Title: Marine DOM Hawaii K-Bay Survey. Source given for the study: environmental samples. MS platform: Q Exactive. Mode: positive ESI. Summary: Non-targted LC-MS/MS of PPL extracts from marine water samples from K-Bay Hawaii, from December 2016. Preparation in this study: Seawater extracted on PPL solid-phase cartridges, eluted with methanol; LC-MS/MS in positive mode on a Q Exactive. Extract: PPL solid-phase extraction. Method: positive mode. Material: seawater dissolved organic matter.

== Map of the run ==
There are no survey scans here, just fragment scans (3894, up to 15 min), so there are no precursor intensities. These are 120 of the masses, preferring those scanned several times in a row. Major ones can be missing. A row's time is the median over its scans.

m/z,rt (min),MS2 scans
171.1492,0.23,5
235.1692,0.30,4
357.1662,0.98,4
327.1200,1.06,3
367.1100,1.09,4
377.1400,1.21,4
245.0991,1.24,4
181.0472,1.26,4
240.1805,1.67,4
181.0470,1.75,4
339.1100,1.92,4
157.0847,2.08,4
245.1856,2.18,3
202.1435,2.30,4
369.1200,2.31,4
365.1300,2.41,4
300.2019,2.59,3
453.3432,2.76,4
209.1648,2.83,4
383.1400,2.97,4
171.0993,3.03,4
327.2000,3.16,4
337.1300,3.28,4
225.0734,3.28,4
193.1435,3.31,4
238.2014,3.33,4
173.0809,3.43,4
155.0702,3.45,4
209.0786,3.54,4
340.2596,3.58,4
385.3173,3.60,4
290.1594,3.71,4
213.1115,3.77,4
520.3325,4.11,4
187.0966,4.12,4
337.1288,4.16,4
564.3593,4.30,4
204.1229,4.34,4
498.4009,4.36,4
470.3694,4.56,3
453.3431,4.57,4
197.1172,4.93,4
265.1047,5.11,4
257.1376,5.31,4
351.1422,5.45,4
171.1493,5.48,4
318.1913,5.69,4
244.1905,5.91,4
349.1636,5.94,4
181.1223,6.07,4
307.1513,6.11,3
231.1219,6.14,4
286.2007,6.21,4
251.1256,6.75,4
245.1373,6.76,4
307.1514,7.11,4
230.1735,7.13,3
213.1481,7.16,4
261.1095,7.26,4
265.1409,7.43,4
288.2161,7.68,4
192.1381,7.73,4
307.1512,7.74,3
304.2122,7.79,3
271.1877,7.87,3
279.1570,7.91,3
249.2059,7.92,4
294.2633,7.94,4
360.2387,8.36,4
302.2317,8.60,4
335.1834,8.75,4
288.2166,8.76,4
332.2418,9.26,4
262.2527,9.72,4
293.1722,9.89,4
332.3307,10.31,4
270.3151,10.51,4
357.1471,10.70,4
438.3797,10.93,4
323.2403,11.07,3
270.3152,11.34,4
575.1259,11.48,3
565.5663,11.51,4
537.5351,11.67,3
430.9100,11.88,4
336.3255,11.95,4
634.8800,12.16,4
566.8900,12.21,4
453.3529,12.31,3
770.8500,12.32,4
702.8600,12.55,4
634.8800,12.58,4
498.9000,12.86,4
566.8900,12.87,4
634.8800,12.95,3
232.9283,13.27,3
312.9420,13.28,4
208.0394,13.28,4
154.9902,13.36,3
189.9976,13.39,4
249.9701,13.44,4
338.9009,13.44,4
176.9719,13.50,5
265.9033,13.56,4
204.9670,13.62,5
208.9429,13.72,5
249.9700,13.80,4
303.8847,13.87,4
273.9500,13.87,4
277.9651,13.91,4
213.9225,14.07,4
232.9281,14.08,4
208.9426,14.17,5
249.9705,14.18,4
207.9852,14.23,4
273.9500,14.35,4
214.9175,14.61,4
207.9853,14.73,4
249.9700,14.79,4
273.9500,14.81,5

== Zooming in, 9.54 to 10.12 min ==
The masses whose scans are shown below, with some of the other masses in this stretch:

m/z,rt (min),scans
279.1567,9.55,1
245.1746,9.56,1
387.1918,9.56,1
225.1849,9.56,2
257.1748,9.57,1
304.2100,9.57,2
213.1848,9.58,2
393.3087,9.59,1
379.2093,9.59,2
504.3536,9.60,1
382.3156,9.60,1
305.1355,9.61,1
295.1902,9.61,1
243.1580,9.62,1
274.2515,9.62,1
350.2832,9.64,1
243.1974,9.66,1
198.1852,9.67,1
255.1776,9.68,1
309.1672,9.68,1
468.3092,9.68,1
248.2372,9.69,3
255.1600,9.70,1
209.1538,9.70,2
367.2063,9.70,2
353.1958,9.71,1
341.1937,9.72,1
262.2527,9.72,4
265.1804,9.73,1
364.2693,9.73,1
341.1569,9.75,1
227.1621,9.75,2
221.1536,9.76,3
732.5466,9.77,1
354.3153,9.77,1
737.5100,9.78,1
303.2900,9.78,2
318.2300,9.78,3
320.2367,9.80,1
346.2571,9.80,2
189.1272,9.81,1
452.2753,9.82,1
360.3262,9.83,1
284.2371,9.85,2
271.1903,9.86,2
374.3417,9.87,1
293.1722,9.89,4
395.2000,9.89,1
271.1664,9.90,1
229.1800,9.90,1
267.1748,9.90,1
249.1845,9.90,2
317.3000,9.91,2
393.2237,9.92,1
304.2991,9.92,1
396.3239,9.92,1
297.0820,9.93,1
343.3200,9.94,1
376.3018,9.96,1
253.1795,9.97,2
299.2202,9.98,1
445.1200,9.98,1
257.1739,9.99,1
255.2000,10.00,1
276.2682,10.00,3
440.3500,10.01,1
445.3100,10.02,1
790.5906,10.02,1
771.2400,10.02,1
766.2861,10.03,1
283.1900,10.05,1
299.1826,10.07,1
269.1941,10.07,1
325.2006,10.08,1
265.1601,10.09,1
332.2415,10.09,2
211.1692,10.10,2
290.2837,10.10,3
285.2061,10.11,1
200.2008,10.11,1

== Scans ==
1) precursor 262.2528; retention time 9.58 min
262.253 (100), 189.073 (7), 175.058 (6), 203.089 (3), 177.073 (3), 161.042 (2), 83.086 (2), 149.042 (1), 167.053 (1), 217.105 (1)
By mass alone: 83.086 C6H11+.

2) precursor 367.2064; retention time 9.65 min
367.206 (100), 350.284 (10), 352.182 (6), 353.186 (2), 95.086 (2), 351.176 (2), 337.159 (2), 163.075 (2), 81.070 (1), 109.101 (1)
By mass alone: 109.101 C8H13+, 95.086 C7H11+, 81.070 C6H9+.

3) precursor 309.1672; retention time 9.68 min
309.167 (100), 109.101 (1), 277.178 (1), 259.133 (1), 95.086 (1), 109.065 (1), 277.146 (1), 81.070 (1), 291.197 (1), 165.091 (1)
Ion C15H26NaO5+, likely [M+Na]+ of C15H26O5; structure open. Another ion of the same compound would help confirm this. Confidence 0.91.
Peak assignments:
- 81.070 C6H9+
- 95.086 C7H11+
- 109.065 C7H9O+
- 109.101 C8H13+
- 165.091 C10H13O2+
- 309.167 precursor

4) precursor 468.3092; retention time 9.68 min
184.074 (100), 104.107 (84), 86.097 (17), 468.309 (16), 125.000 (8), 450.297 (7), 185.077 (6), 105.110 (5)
Lipid: LPC 14:0 (C22H46NO7P, [M+H]+).
Peak assignments:
- 86.097 C5H12N+
- 104.107 C5H14NO+
- 125.000 C2H6O4P+
- 184.074 C5H15NO4P+
- 450.297 C22H45NO6P+ (H2O lost)
- 468.309 precursor

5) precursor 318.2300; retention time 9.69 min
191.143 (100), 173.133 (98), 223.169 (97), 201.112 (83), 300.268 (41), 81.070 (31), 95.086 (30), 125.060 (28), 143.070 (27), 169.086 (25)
By mass alone: 95.086 C7H11+, 81.070 C6H9+.

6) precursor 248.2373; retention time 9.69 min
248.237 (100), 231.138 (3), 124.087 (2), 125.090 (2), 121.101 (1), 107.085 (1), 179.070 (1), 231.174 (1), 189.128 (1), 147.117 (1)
Ion formula probably C17H30N+. Confidence 0.84.
Peak assignments:
- 107.085 C8H11+
- 121.101 C9H13+
- 147.117 C11H15+
- 248.237 precursor

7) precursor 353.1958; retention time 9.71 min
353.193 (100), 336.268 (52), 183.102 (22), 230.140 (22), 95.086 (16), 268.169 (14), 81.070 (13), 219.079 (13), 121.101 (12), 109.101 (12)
By mass alone: 121.101 C9H13+, 109.101 C8H13+, 95.086 C7H11+, 81.070 C6H9+.

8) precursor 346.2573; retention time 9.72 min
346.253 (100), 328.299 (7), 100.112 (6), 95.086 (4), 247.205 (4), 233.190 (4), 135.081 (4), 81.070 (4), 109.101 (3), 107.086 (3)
By mass alone: 109.101 C8H13+, 107.086 C8H11+, 100.112 C6H14N+, 95.086 C7H11+, 81.070 C6H9+.

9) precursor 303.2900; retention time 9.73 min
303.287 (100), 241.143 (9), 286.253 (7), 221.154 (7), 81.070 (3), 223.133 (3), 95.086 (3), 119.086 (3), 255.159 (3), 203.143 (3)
By mass alone: 95.086 C7H11+, 81.070 C6H9+.

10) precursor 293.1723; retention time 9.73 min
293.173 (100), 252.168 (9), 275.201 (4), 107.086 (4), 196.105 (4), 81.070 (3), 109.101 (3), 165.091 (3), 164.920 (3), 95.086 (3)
Ion formula C15H26NaO4+; adduct and structure open. Another ion of the same compound would help confirm this. Confidence 0.92.
Peak assignments:
- 81.070 C6H9+
- 95.086 C7H11+
- 107.086 C8H11+
- 109.101 C8H13+
- 165.091 C10H13O2+
- 293.173 precursor

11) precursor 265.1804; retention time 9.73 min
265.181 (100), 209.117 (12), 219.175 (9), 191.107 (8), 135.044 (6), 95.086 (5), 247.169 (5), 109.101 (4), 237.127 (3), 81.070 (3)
Ion formula C16H25O3+; adduct and structure open. Confidence 1.00.
Peak assignments:
- 81.070 C6H9+
- 95.086 C7H11+
- 109.101 C8H13+
- 135.044 C8H7O2+
- 191.107 C12H15O2+ (C4H10O lost)
- 209.117 C12H17O3+ (C4H8 lost)
- 219.175 C15H23O+ (CH2O2 lost)
- 247.169 C16H23O2+ (H2O lost)
- 265.181 precursor

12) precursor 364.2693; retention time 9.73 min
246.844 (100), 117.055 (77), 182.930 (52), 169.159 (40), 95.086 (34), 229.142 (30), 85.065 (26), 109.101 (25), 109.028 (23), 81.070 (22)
By mass alone: 117.055 C5H9O3+, 109.101 C8H13+, 95.086 C7H11+, 81.070 C6H9+.

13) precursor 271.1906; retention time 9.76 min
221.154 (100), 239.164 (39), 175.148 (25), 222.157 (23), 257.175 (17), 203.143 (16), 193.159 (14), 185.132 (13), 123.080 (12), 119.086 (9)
A weak lead: FA 14:2;O2 methyl ester, C15H26O4, [M+H]+. Confidence 0.52.
Peak assignments:
- 119.086 C9H11+
- 123.080 C8H11O+
- 175.148 C13H19+
- 185.132 C14H17+
- 193.159 C13H21O+ (C2H6O3 lost)
- 203.143 C14H19O+
- 221.154 C14H21O2+
- 239.164 C14H23O3+ (CH4O lost)
- 257.175 C14H25O4+ (CH2 lost)

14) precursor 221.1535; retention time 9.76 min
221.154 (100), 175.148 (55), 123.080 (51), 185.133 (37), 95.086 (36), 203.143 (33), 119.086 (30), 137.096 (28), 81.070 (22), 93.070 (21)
Ion formula C14H21O2+; adduct and structure open. Confidence 1.00.
Peak assignments:
- 81.070 C6H9+
- 93.070 C7H9+
- 95.086 C7H11+
- 119.086 C9H11+
- 123.080 C8H11O+ (C6H10O lost)
- 137.096 C9H13O+ (C5H8O lost)
- 175.148 C13H19+ (CH2O2 lost)
- 185.133 C14H17+ (2 H2O lost)
- 203.143 C14H19O+ (H2O lost)
- 221.154 precursor

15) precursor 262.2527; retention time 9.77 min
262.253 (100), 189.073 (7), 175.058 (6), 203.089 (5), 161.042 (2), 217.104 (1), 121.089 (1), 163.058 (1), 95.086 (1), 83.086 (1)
By mass alone: 95.086 C7H11+, 83.086 C6H11+.

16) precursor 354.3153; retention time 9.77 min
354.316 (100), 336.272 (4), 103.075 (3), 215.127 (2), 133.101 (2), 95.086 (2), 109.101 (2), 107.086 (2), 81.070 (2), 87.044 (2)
By mass alone: 133.101 C10H13+, 109.101 C8H13+, 107.086 C8H11+, 95.086 C7H11+, 87.044 C4H7O2+, 81.070 C6H9+.

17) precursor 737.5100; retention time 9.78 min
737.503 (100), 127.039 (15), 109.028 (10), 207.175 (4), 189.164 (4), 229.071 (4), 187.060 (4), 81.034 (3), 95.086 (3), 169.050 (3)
Candidate ion formulas, none certain: C42H74O8P+ 0.34. By mass alone: 95.086 C7H11+, 81.034 C5H5O+.

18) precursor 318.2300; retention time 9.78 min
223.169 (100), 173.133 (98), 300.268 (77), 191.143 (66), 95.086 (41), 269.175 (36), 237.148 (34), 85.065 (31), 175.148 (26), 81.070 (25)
By mass alone: 95.086 C7H11+, 81.070 C6H9+.

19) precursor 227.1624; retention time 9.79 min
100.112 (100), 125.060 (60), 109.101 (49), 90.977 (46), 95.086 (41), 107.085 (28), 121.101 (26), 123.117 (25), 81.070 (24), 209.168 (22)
Ion formula probably C13H23O3+. Confidence 0.85.
Peak assignments:
- 81.070 C6H9+
- 95.086 C7H11+
- 107.085 C8H11+
- 109.101 C8H13+
- 121.101 C9H13+
- 123.117 C9H15+
- 125.060 C7H9O2+

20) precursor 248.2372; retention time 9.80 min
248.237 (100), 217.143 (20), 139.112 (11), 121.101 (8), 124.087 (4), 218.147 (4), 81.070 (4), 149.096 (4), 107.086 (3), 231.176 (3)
Ion formula probably C17H30N+.

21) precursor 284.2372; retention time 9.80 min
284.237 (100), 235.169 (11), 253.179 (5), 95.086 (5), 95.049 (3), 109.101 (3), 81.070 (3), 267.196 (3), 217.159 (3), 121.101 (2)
Ion formula probably C20H30N+. This scan alone may not settle the call.

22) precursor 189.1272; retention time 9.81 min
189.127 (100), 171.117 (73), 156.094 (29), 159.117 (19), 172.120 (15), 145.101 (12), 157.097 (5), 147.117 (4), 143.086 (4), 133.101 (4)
Ion formula C13H17O+; adduct and structure open. Confidence 1.00.
Peak assignments:
- 133.101 C10H13+ (C3H4O lost)
- 143.086 C11H11+ (C2H6O lost)
- 145.101 C11H13+ (C2H4O lost)
- 147.117 C11H15+ (C2H2O lost)
- 156.094 C12H12+•
- 159.117 C12H15+ (CH2O lost)
- 171.117 C13H15+ (H2O lost)
- 189.127 precursor

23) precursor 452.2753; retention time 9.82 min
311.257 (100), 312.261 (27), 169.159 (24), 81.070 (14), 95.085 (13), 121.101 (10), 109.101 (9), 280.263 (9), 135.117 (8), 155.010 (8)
lysophosphatidylethanolamine; LPE 16:1; C21H42NO7P; [M+H]+.
Peak assignments:
- 81.070 C6H9+
- 95.085 C7H11+
- 109.101 C8H13+
- 121.101 C9H13+
- 135.117 C10H15+
- 155.010 C3H8O5P+
- 169.159 C11H21O+
- 280.263 C18H34NO+
- 311.257 C19H35O3+

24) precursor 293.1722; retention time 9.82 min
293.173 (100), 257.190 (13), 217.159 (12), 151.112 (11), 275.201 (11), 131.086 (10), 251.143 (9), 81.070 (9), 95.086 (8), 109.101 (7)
Comes out with scan 13, and together they fit one molecule, C15H26O4, as [M+H]+ there and [M+Na]+ here. The ion is then C15H26NaO4+.
Peak assignments:
- 81.070 C6H9+
- 95.086 C7H11+
- 109.101 C8H13+
- 131.086 C10H11+
- 151.112 C10H15O+
- 217.159 C15H21O+
- 293.173 precursor

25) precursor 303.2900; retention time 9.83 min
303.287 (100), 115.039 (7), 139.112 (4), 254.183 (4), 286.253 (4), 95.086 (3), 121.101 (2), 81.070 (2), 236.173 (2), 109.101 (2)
By mass alone: 95.086 C7H11+, 81.070 C6H9+.

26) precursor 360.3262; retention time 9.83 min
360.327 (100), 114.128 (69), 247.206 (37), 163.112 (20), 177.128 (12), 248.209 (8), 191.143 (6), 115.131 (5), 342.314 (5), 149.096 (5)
Ion formula C24H42NO+; adduct and structure open. Confidence 0.99.
Peak assignments:
- 114.128 C7H16N+
- 149.096 C10H13O+
- 163.112 C11H15O+
- 177.128 C12H17O+
- 191.143 C13H19O+
- 247.206 C17H27O+
- 342.314 C24H40N+ (H2O lost)
- 360.327 precursor

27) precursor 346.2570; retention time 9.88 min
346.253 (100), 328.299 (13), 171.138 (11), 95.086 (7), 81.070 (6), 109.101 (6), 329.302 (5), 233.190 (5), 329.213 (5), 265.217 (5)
By mass alone: 109.101 C8H13+, 95.086 C7H11+, 81.070 C6H9+.

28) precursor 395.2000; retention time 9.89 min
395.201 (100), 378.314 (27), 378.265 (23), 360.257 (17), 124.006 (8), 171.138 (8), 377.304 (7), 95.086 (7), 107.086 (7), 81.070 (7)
By mass alone: 107.086 C8H11+, 95.086 C7H11+, 81.070 C6H9+.

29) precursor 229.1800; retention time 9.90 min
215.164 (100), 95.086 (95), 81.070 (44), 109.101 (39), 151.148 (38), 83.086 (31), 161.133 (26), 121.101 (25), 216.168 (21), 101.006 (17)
Ion C13H25O3+, likely [M+H]+ of C13H24O3; structure open. Confidence 0.97. Class: Fatty Acyls.
Peak assignments:
- 81.070 C6H9+
- 83.086 C6H11+
- 95.086 C7H11+
- 109.101 C8H13+
- 121.101 C9H13+
- 151.148 C11H19+ (C2H6O3 lost)
- 161.133 C12H17+
- 215.164 C12H23O3+ (CH2 lost)

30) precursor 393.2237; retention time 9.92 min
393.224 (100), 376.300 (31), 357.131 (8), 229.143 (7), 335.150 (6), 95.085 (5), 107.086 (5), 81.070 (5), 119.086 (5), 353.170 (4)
By mass alone: 119.086 C9H11+, 107.086 C8H11+, 95.085 C7H11+, 81.070 C6H9+.

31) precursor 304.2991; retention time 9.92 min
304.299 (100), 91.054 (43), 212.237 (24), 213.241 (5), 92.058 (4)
[M]+ of C21H38N: Benzododecinium, CCCCCCCCCCCC[N+](C)(C)Cc1ccccc1, or an isomer much like it. Confidence 0.97. Class: Benzene and substituted derivatives.
Peak assignments:
- 91.054 C7H7+
- 212.237 C14H30N+ (C7H8 lost)
- 304.299 precursor

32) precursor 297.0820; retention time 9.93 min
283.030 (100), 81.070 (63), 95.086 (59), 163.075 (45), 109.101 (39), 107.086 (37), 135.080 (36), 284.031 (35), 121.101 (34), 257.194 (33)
By mass alone: 95.086 C7H11+, 81.070 C6H9+.

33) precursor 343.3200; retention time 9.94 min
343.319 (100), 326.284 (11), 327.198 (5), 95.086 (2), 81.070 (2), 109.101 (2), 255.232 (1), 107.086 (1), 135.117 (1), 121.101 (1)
Ion formula probably C21H43O3+. This scan alone may not settle the call.

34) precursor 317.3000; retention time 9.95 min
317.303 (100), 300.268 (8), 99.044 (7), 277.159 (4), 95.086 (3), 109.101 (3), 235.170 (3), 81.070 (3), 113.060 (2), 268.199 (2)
By mass alone: 109.101 C8H13+, 95.086 C7H11+, 81.070 C6H9+.

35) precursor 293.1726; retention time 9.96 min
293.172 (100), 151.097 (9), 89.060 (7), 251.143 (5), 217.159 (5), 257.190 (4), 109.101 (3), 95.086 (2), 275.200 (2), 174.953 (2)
Elutes with scan 13, and the two masses fit one molecule, C15H26O4, as [M+H]+ there and [M+Na]+ here. The ion is then C15H26NaO4+.
Peak assignments:
- 95.086 C7H11+
- 109.101 C8H13+
- 151.097 C6H15O4+
- 217.159 C15H21O+
- 293.172 precursor

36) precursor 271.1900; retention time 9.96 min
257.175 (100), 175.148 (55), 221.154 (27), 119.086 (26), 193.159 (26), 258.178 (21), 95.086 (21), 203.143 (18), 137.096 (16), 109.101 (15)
A weak lead: FA 14:2;O2 methyl ester, C15H26O4, [M+H]+. Confidence 0.54.
Peak assignments:
- 95.086 C7H11+
- 109.101 C8H13+
- 119.086 C9H11+
- 137.096 C9H13O+
- 175.148 C13H19+
- 193.159 C13H21O+ (C2H6O3 lost)
- 203.143 C14H19O+
- 221.154 C14H21O2+
- 257.175 C14H25O4+ (CH2 lost)

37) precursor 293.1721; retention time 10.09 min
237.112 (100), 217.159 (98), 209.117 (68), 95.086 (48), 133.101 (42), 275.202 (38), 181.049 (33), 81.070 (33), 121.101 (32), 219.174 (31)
This mass peaks at the same time as that of scan 13, and the two masses fit one molecule, C15H26O4, as [M+H]+ there and [M+Na]+ here. So this ion is probably C15H26NaO4+.
Peak assignments:
- 81.070 C6H9+
- 95.086 C7H11+
- 121.101 C9H13+
- 133.101 C10H13+
- 209.117 C12H17O3+
- 217.159 C15H21O+
- 219.174 C15H23O+

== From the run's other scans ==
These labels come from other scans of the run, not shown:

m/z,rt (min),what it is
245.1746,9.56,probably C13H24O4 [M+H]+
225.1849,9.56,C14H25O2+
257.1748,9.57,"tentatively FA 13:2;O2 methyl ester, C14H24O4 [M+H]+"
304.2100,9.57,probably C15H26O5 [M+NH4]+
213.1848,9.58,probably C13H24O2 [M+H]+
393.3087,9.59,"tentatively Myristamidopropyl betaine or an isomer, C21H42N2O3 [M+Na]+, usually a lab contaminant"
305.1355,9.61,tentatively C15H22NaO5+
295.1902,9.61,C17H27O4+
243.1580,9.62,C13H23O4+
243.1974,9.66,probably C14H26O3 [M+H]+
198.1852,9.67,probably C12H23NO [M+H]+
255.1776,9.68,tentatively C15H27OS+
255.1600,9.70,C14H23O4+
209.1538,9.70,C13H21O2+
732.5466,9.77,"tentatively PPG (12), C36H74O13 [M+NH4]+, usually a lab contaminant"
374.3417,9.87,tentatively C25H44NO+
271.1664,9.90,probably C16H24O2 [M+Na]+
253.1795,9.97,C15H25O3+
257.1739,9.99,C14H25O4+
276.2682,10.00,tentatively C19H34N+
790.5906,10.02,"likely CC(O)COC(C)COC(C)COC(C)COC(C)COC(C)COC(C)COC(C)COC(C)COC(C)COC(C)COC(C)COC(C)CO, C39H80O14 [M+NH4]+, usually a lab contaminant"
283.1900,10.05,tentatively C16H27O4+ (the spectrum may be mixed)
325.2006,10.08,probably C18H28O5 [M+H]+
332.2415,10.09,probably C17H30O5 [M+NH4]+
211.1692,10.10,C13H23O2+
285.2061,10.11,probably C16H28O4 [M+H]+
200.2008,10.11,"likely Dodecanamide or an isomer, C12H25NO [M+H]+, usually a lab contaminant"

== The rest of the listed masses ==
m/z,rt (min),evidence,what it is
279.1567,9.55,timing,probably [M+Na]+ of the molecule that gives 257.1748 (tentatively FA 13:2;O2 methyl ester)
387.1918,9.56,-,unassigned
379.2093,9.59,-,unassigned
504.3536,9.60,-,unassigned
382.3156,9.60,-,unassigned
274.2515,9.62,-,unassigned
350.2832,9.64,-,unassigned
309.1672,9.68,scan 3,probably C15H26O5 [M+Na]+
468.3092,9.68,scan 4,"LPC 14:0, C22H46NO7P [M+H]+"
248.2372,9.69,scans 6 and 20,tentatively C17H30N+
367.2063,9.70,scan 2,unassigned
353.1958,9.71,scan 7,unassigned
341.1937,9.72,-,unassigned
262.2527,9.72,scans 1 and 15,unassigned
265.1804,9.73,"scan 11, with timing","C16H25O3+, though it may just be [M+Na]+ of the molecule that gives 243.1974 (C14H26O3)"
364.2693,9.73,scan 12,unassigned
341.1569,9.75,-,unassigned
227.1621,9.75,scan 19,tentatively C13H23O3+
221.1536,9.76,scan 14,C14H21O2+
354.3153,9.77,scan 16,unassigned
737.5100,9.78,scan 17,unassigned
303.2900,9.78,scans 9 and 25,unassigned
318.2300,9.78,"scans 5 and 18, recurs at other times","unassigned (perhaps background, or a peak's tail)"
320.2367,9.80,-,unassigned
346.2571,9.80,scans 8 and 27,unassigned
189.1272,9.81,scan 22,C13H17O+
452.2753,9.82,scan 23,"LPE 16:1, C21H42NO7P [M+H]+"
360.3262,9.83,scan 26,C24H42NO+
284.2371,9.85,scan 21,tentatively C20H30N+
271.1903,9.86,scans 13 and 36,"tentatively FA 14:2;O2 methyl ester, C15H26O4 [M+H]+"
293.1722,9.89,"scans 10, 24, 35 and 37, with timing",probably [M+Na]+ of the molecule that gives 271.1903 (tentatively FA 14:2;O2 methyl ester)
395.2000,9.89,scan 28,unassigned
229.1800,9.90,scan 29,probably C13H24O3 [M+H]+
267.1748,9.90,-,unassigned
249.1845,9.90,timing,probably [M+H]+ of the molecule that gives 271.1664 (C16H24O2)
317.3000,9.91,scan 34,unassigned
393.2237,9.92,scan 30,unassigned
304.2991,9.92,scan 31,"Benzododecinium or an isomer, C21H38N [M]+, usually a lab contaminant"
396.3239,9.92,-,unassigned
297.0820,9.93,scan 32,unassigned
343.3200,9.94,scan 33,tentatively C21H43O3+
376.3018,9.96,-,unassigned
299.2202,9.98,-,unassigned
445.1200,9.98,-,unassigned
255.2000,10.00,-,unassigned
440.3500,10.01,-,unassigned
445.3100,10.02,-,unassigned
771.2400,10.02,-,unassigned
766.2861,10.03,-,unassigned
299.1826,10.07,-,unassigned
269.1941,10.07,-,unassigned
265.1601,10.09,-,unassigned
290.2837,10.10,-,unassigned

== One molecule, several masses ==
- At 9.57 min, 2 masses probably come from one molecule, tentatively FA 13:2;O2 methyl ester (C14H24O4): 257.1748 [M+H]+ and 279.1567 [M+Na]+.
- At 9.86 min, 2 masses probably come from one molecule, tentatively FA 14:2;O2 methyl ester (C15H26O4): 271.1903 [M+H]+ and 293.1722 [M+Na]+.
- At 9.90 min, 2 masses probably come from one molecule, C16H24O2: 271.1664 [M+Na]+ and 249.1845 [M+H]+.